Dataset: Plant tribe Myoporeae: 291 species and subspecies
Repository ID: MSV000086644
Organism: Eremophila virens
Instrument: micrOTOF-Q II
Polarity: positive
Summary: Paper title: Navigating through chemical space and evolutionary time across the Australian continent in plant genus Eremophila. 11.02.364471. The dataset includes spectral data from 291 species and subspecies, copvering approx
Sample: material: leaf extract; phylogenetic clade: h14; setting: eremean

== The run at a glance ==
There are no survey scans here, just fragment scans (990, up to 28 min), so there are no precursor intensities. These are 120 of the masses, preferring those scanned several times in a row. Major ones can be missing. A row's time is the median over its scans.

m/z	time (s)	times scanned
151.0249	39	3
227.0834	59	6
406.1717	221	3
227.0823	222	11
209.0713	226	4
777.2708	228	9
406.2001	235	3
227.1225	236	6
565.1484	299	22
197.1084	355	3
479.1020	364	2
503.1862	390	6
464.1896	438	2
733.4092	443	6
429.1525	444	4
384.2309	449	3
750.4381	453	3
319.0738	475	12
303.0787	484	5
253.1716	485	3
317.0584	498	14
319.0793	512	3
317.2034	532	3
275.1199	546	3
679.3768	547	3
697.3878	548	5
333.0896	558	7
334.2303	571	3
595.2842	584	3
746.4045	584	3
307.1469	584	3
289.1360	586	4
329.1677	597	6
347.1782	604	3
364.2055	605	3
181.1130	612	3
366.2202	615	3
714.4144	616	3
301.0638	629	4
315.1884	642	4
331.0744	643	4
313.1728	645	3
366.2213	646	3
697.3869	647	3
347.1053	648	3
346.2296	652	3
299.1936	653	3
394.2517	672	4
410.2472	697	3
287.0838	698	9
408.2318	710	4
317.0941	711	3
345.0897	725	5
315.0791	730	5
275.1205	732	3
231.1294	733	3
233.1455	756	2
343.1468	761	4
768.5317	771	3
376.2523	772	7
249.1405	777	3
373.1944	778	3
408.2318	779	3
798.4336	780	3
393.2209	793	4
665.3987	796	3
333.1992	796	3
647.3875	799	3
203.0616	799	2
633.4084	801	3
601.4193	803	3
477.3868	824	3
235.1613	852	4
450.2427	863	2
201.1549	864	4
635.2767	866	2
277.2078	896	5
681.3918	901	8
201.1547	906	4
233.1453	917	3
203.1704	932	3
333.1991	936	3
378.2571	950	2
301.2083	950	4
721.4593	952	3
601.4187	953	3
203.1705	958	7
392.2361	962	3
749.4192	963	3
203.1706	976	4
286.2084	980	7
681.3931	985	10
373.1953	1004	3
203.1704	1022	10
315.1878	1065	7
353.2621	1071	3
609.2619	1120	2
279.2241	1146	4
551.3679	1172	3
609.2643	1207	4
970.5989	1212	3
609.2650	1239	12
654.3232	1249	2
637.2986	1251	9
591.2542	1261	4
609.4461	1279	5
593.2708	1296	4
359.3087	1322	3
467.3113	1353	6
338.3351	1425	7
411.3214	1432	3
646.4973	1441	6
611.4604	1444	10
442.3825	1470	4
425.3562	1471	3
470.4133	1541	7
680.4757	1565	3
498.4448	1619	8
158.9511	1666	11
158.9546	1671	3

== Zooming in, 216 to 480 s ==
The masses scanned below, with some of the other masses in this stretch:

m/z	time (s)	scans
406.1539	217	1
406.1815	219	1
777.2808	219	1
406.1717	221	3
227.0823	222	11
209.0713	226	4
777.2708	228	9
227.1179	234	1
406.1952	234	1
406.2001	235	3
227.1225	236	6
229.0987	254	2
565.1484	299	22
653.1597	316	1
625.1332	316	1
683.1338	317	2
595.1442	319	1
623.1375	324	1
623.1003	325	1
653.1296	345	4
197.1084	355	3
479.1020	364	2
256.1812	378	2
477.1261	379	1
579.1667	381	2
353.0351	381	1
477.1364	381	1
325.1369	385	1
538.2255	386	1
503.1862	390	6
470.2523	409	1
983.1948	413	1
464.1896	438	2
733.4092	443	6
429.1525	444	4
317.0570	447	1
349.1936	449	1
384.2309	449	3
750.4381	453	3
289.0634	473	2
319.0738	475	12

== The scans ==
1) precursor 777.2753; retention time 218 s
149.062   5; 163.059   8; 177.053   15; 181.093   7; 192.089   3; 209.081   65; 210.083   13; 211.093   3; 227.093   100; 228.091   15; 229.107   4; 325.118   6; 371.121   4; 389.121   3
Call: Ion formula probably C34H49O20+. A better scan would help confirm this.
Assigned peaks:
163.059 C6H11O5+
177.053 C10H9O3+
209.081 C11H13O4+
227.093 C11H15O5+
325.118 C23H17O2+
371.121 C13H23O12+
Chance of each structure for C17H24O10 [2M+H]+:
Verbenalin, COC(=O)C1=COC(OC2OC(CO)C(O)C(O)C2O)C2C(C)CC(=O)C12 (0.08)
COC(=O)C1=COC(OC2OC(CO)C(O)C(O)C2O)C2=C(CO)CCC12 (0.07)
something else (0.85)

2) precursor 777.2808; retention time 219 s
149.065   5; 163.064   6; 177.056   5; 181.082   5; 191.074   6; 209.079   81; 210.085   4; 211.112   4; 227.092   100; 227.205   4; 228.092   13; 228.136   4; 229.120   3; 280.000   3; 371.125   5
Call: Ion formula probably C34H49O20+. A better scan would help confirm this.
Assigned peaks:
177.056 C10H9O3+
209.079 C11H13O4+
227.092 C11H15O5+
371.125 C24H19O4+
Chance of each structure for C17H24O10 [2M+H]+:
Verbenalin, COC(=O)C1=COC(OC2OC(CO)C(O)C(O)C2O)C2C(C)CC(=O)C12 (0.09)
COC(=O)C1=COC(OC2OC(CO)C(O)C(O)C2O)C2=C(CO)CCC12 (0.08)
COC(=O)C1=COC(OC2OC(CO)C(O)C(O)C2O)C2=C(C)C(O)CC12 (0.03)
something else (0.80)

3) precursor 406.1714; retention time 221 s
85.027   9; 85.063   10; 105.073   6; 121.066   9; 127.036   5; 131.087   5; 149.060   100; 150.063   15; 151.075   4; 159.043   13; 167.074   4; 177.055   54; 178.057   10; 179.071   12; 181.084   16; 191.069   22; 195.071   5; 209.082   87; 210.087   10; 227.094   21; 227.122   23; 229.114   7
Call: The ion is C17H28NO10+. Likely class: Prenol lipids.
Assigned peaks:
85.027 C4H5O2+
85.063 C5H9O+
121.066 C8H9O+
149.060 C9H9O2+
151.075 C9H11O2+
159.043 C10H7O2+
177.055 C10H9O3+
179.071 C10H11O3+
181.084 C10H13O3+
191.069 C11H11O3+
209.082 C11H13O4+

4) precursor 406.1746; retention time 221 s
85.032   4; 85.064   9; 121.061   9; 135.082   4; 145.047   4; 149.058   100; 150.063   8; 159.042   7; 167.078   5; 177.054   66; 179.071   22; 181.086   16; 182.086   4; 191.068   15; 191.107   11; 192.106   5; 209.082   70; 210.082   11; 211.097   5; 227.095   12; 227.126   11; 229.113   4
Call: Tentatively Geniposide, COC(=O)C1=COC(OC2OC(CO)C(O)C(O)C2O)C2C(CO)=CCC12 or a related isomer (C17H24O10, [M+NH4]+). Likely class: Prenol lipids.
Assigned peaks:
85.064 C5H9O+
149.058 C9H9O2+
159.042 C10H7O2+
177.054 C10H9O3+
179.071 C10H11O3+
181.086 C10H13O3+
191.068 C11H11O3+
191.107 C12H15O2+
209.082 C11H13O4+
211.097 C11H15O4+
227.126 C12H19O4+

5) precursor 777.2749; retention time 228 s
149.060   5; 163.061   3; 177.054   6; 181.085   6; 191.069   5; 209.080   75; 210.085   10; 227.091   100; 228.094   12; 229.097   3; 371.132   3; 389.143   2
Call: Ion formula probably C34H49O20+. A better scan would help confirm this.
Assigned peaks:
149.060 C9H9O2+
177.054 C10H9O3+
181.085 C10H13O3+
191.069 C11H11O3+
209.080 C11H13O4+
227.091 C11H15O5+
Chance of each structure for C17H24O10 [2M+H]+:
Verbenalin, COC(=O)C1=COC(OC2OC(CO)C(O)C(O)C2O)C2C(C)CC(=O)C12 (0.10)
COC(=O)C1=COC(OC2OC(CO)C(O)C(O)C2O)C2=C(CO)CCC12 (0.09)
COC(=O)C1=COC(OC2OC(CO)C(O)C(O)C2O)C2=C(C)C(O)CC12 (0.03)
something else (0.78)

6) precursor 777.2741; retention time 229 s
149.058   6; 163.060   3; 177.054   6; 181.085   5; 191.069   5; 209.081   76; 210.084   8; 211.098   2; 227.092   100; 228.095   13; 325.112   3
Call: Ion formula probably C34H49O20+. A better scan would help confirm this.
Assigned peaks:
149.058 C9H9O2+
177.054 C10H9O3+
181.085 C10H13O3+
191.069 C11H11O3+
209.081 C11H13O4+
227.092 C11H15O5+
Chance of each structure for C17H24O10 [2M+H]+:
Verbenalin, COC(=O)C1=COC(OC2OC(CO)C(O)C(O)C2O)C2C(C)CC(=O)C12 (0.10)
COC(=O)C1=COC(OC2OC(CO)C(O)C(O)C2O)C2=C(CO)CCC12 (0.09)
COC(=O)C1=COC(OC2OC(CO)C(O)C(O)C2O)C2=C(C)C(O)CC12 (0.03)
something else (0.78)

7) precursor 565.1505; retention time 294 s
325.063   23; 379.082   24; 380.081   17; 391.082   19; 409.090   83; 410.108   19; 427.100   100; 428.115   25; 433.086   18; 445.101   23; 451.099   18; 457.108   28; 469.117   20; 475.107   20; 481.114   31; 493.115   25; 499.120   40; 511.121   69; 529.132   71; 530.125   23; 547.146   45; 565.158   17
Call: Ion C26H29O14+, likely [M+H]+ of C26H28O14; structure open. A better scan would help confirm this.
Assigned peaks:
379.082 C14H19O12+
427.100 C22H19O9+
433.086 C24H17O8+
445.101 C18H21O13+
451.099 C24H19O9+
457.108 C23H21O10+
469.117 C24H21O10+
481.114 C25H21O10+
493.115 C26H21O10+
499.120 C25H23O11+
511.121 C26H23O11+
529.132 C26H25O12+
547.146 C26H27O13+
565.158 C26H29O14+ precursor

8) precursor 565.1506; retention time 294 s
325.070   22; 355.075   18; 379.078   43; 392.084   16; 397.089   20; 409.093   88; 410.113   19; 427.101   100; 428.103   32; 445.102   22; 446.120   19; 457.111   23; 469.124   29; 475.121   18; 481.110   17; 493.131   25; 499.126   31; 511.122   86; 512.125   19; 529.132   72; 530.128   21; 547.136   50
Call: Likely Isoschaftoside, O=c1cc(-c2ccc(O)cc2)oc2c(C3OC(CO)C(O)C(O)C3O)c(O)c(C3OCC(O)C(O)C3O)c(O)c12 or a close isomer (C26H28O14, [M+H]+). Likely class: Flavonoids.
Assigned peaks:
325.070 C18H13O6+
397.089 C21H17O8+
409.093 C15H21O13+
427.101 C22H19O9+
445.102 C18H21O13+
457.111 C23H21O10+
475.121 C23H23O11+
481.110 C25H21O10+
493.131 C23H25O12+
499.126 C25H23O11+
511.122 C26H23O11+
529.132 C26H25O12+
Chance of each structure for C26H28O14 [M+H]+:
Isoschaftoside, O=c1cc(-c2ccc(O)cc2)oc2c(C3OC(CO)C(O)C(O)C3O)c(O)c(C3OCC(O)C(O)C3O)c(O)c12 (0.26)
Schaftoside, O=c1cc(-c2ccc(O)cc2)oc2c(C3OCC(O)C(O)C3O)c(O)c(C3OC(CO)C(O)C(O)C3O)c(O)c12 (0.25)
something else (0.49)

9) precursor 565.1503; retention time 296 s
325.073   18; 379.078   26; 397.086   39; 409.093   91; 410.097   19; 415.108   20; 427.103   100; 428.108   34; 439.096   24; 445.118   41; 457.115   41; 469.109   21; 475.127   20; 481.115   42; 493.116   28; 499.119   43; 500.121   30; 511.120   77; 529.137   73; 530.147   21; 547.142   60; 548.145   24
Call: Ion C26H29O14+, likely [M+H]+ of C26H28O14; structure open. A better scan would help confirm this.
Assigned peaks:
409.093 C15H21O13+
415.108 C14H23O14+
445.118 C22H21O10+
457.115 C23H21O10+
469.109 C24H21O10+
475.127 C23H23O11+
481.115 C25H21O10+
493.116 C26H21O10+
499.119 C25H23O11+
511.120 C26H23O11+
529.137 C26H25O12+
547.142 C26H27O13+

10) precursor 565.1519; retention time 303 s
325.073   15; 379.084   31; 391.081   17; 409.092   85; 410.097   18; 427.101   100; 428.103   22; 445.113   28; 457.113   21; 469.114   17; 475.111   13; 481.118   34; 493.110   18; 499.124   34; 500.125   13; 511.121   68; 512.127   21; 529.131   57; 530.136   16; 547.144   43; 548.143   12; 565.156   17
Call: Isoschaftoside, O=c1cc(-c2ccc(O)cc2)oc2c(C3OC(CO)C(O)C(O)C3O)c(O)c(C3OCC(O)C(O)C3O)c(O)c12 or a close isomer (C26H28O14, [M+H]+). Likely class: Flavonoids.
Assigned peaks:
379.084 C14H19O12+
427.101 C22H19O9+
445.113 C22H21O10+
457.113 C23H21O10+
469.114 C24H21O10+
475.111 C19H23O14+
481.118 C25H21O10+
493.110 C26H21O10+
499.124 C25H23O11+
511.121 C26H23O11+
529.131 C26H25O12+
547.144 C26H27O13+
565.156 C26H29O14+ precursor
Chance of each structure for C26H28O14 [M+H]+:
Isoschaftoside, O=c1cc(-c2ccc(O)cc2)oc2c(C3OC(CO)C(O)C(O)C3O)c(O)c(C3OCC(O)C(O)C3O)c(O)c12 (0.28)
Schaftoside, O=c1cc(-c2ccc(O)cc2)oc2c(C3OCC(O)C(O)C3O)c(O)c(C3OC(CO)C(O)C(O)C3O)c(O)c12 (0.25)
something else (0.47)

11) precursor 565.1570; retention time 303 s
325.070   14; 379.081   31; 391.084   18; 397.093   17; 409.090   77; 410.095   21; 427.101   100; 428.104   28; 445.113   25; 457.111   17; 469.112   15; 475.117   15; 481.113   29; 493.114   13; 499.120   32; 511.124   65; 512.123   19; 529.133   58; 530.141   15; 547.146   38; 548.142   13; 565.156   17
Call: Isoschaftoside, O=c1cc(-c2ccc(O)cc2)oc2c(C3OC(CO)C(O)C(O)C3O)c(O)c(C3OCC(O)C(O)C3O)c(O)c12 or a close isomer (C26H28O14, [M+H]+). Likely class: Flavonoids.
Assigned peaks:
325.070 C18H13O6+
391.084 C15H19O12+
427.101 C22H19O9+
445.113 C22H21O10+
457.111 C23H21O10+
469.112 C24H21O10+
481.113 C25H21O10+
493.114 C26H21O10+
499.120 C25H23O11+
511.124 C26H23O11+
529.133 C26H25O12+
547.146 C26H27O13+
565.156 C26H29O14+ precursor
Chance of each structure for C26H28O14 [M+H]+:
Isoschaftoside, O=c1cc(-c2ccc(O)cc2)oc2c(C3OC(CO)C(O)C(O)C3O)c(O)c(C3OCC(O)C(O)C3O)c(O)c12 (0.28)
Schaftoside, O=c1cc(-c2ccc(O)cc2)oc2c(C3OCC(O)C(O)C3O)c(O)c(C3OC(CO)C(O)C(O)C3O)c(O)c12 (0.25)
something else (0.47)

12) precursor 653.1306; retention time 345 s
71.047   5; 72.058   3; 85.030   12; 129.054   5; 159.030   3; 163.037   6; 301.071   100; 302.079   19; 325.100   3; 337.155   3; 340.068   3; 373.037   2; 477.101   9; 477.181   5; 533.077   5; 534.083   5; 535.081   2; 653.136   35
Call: Ion formula probably C28H29O18+. A better scan would help confirm this.
Assigned peaks:
71.047 C4H7O+
85.030 C4H5O2+
129.054 C6H9O3+
301.071 C16H13O6+
477.101 C22H21O12+
653.136 C28H29O18+ precursor
Chance of each structure for C28H28O18 [M+H]+:
COc1cc(-c2cc(=O)c3c(O)cc(OC(=O)C4OC(OC(=O)C5OC(O)C(O)C(O)C5O)C(O)C(O)C4O)cc3o2)ccc1O (0.26)
something else (0.74)

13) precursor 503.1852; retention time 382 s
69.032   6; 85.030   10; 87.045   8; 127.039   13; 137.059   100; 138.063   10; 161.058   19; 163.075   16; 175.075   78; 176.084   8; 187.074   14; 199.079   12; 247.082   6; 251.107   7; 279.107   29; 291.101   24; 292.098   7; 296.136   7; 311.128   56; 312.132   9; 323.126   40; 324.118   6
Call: The ion is C26H31O10+.
Assigned peaks:
69.032 C4H5O+
85.030 C4H5O2+
87.045 C4H7O2+
127.039 C6H7O3+
137.059 C8H9O2+
161.058 C10H9O2+
163.075 C10H11O2+
175.075 C11H11O2+
187.074 C12H11O2+
199.079 C6H15O7+
247.082 C10H15O7+
251.107 C17H15O2+
279.107 C11H19O8+
291.101 C19H15O3+
311.128 C19H19O4+
323.126 C20H19O4+

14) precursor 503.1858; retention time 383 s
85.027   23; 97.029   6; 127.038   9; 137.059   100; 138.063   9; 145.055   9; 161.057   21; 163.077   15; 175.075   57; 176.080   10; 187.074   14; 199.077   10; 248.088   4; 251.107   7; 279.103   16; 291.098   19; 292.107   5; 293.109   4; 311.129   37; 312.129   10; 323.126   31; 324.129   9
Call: The ion is C26H31O10+.
Assigned peaks:
85.027 C4H5O2+
97.029 C5H5O2+
127.038 C6H7O3+
137.059 C8H9O2+
163.077 C10H11O2+
175.075 C11H11O2+
187.074 C12H11O2+
199.077 C13H11O2+
251.107 C17H15O2+
279.103 C18H15O3+
291.098 C19H15O3+
311.129 C19H19O4+
323.126 C20H19O4+

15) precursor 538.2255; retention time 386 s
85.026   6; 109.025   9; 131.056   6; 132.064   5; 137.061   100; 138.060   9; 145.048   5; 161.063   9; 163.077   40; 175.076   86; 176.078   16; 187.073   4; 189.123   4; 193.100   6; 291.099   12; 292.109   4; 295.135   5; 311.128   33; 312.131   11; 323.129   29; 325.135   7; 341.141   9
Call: Tentatively COc1cc(C2Oc3c(OC)cc(C=CCO)cc3C2COC2OC(CO)C(O)C(O)C2O)ccc1O or a related isomer (C26H32O11, [M+NH4]+). Likely class: 2-arylbenzofuran flavonoids.
Assigned peaks:
137.061 C8H9O2+
145.048 C6H9O4+
163.077 C10H11O2+
175.076 C11H11O2+
193.100 C15H13+
291.099 C19H15O3+
311.128 C19H19O4+

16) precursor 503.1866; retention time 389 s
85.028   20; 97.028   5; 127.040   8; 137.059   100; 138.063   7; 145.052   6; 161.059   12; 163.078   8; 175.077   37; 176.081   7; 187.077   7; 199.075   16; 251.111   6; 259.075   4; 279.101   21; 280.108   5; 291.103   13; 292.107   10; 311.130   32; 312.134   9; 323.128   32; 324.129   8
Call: Elutes with scan 15, and together they fit one molecule, C26H32O11, as [M+NH4]+ there and [M+H-H2O]+ here. The ion is then C26H31O10+.
Assigned peaks:
85.028 C4H5O2+
97.028 C5H5O2+
127.040 C6H7O3+
137.059 C8H9O2+
161.059 C10H9O2+
175.077 C11H11O2+
187.077 C12H11O2+
199.075 C13H11O2+
251.111 C10H19O7+
259.075 C18H11O2+
279.101 C18H15O3+
291.103 C19H15O3+
323.128 C20H19O4+

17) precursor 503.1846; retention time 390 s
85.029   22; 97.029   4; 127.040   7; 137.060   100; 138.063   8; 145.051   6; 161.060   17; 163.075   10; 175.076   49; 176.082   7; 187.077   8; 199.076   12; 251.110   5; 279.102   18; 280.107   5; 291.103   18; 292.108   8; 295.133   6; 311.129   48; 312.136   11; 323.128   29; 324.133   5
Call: Appears at about the same time as scan 15, and together they fit one molecule, C26H32O11, as [M+NH4]+ there and [M+H-H2O]+ here. The ion is then C26H31O10+.
Assigned peaks:
85.029 C4H5O2+
97.029 C5H5O2+
127.040 C6H7O3+
137.060 C8H9O2+
145.051 C6H9O4+
161.060 C10H9O2+
163.075 C10H11O2+
175.076 C11H11O2+
187.077 C12H11O2+
199.076 C13H11O2+
251.110 C10H19O7+
279.102 C18H15O3+
291.103 C19H15O3+
295.133 C19H19O3+
311.129 C19H19O4+
323.128 C20H19O4+

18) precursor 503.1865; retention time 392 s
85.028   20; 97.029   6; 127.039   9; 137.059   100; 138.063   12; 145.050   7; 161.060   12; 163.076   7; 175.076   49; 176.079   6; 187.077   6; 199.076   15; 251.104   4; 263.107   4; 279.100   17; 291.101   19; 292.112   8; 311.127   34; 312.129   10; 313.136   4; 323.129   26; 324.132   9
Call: Appears at about the same time as scan 15, and together they fit one molecule, C26H32O11, as [M+NH4]+ there and [M+H-H2O]+ here. The ion is then C26H31O10+.
Assigned peaks:
85.028 C4H5O2+
97.029 C5H5O2+
127.039 C6H7O3+
137.059 C8H9O2+
145.050 C6H9O4+
161.060 C10H9O2+
163.076 C10H11O2+
175.076 C11H11O2+
187.077 C12H11O2+
199.076 C13H11O2+
251.104 C17H15O2+
263.107 C18H15O2+
279.100 C18H15O3+
291.101 C19H15O3+
311.127 C19H19O4+
323.129 C20H19O4+

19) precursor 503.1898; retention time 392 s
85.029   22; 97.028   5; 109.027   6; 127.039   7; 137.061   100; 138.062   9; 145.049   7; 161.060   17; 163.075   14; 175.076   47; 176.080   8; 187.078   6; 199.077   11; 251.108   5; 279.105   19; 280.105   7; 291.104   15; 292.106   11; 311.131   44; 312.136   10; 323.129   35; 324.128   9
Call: Elutes with scan 15, and the two masses fit one molecule, C26H32O11, as [M+NH4]+ there and [M+H-H2O]+ here. The ion is then C26H31O10+.
Assigned peaks:
85.029 C4H5O2+
97.028 C5H5O2+
109.027 C6H5O2+
127.039 C6H7O3+
137.061 C8H9O2+
145.049 C6H9O4+
161.060 C10H9O2+
163.075 C10H11O2+
175.076 C11H11O2+
199.077 C13H11O2+
251.108 C17H15O2+
311.131 C12H23O9+
323.129 C20H19O4+

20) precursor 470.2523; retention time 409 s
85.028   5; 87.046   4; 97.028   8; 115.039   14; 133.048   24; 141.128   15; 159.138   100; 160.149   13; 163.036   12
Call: Ion C20H40NO11+, likely [M+NH4]+ of C20H36O11; structure open. Likely class: Fatty Acyls.
Assigned peaks:
85.028 C4H5O2+
97.028 C5H5O2+
115.039 C5H7O3+
133.048 C5H9O4+
141.128 C9H17O+
159.138 C9H19O2+

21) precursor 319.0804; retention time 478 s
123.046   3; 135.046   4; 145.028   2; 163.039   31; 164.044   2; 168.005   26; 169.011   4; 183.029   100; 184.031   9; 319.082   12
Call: Ion C16H15O7+, likely [M+H]+ of C16H14O7; structure open.
Assigned peaks:
163.039 C9H7O3+
183.029 C8H7O5+
319.082 C16H15O7+ precursor
Chance of each structure for C16H14O7 [M+H]+:
5,7,2',5'-tetrahydroxy-6-methoxyflavanone, COc1c(O)cc2c(c1O)C(=O)CC(c1cc(O)ccc1O)O2 (0.06)
COc1c(O)cc2c(c1O)C(=O)CC(c1ccc(O)c(O)c1)O2 (0.05)
8-Methoxyeriodictyol, COc1c(O)cc(O)c2c1OC(c1ccc(O)c(O)c1)CC2=O (0.03)
something else (0.86)

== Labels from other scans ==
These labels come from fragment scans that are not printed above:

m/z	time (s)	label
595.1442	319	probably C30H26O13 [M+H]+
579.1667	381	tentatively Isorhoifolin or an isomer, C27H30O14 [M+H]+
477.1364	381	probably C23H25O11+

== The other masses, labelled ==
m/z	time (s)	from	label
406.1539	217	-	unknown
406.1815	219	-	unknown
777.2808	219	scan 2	tentatively C34H49O20+
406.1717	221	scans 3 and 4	tentatively Geniposide or an isomer, C17H24O10 [M+NH4]+
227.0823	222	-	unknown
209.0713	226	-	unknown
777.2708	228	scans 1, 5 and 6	tentatively C34H49O20+
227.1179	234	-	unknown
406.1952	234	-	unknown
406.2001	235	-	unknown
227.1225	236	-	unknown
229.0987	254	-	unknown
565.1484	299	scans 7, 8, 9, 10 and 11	likely Isoschaftoside or an isomer, C26H28O14 [M+H]+
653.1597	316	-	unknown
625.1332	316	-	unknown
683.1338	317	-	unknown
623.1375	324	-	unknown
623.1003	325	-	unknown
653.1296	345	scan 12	tentatively C28H29O18+
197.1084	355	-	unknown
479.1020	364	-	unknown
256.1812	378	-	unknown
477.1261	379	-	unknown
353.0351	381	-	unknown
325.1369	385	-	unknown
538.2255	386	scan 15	tentatively COc1cc(C2Oc3c(OC)cc(C=CCO)cc3C2COC2OC(CO)C(O)C(O)C2O)ccc1O or an isomer, C26H32O11 [M+NH4]+
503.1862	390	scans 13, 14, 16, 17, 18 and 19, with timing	probably [M+H-H2O]+ of the molecule that gives 538.2255 (C26H32O11)
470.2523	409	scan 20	probably C20H36O11 [M+NH4]+
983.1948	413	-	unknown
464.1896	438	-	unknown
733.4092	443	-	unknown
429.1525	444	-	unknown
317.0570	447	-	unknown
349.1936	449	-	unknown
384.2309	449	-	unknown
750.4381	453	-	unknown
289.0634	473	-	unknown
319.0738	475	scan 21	probably C16H14O7 [M+H]+

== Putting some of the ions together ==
- At 386 s, 2 masses probably come from one molecule, tentatively COc1cc(C2Oc3c(OC)cc(C=CCO)cc3C2COC2OC(CO)C(O)C(O)C2O)ccc1O or an isomer (C26H32O11): 538.2255 [M+NH4]+ and 503.1862 [M+H-H2O]+.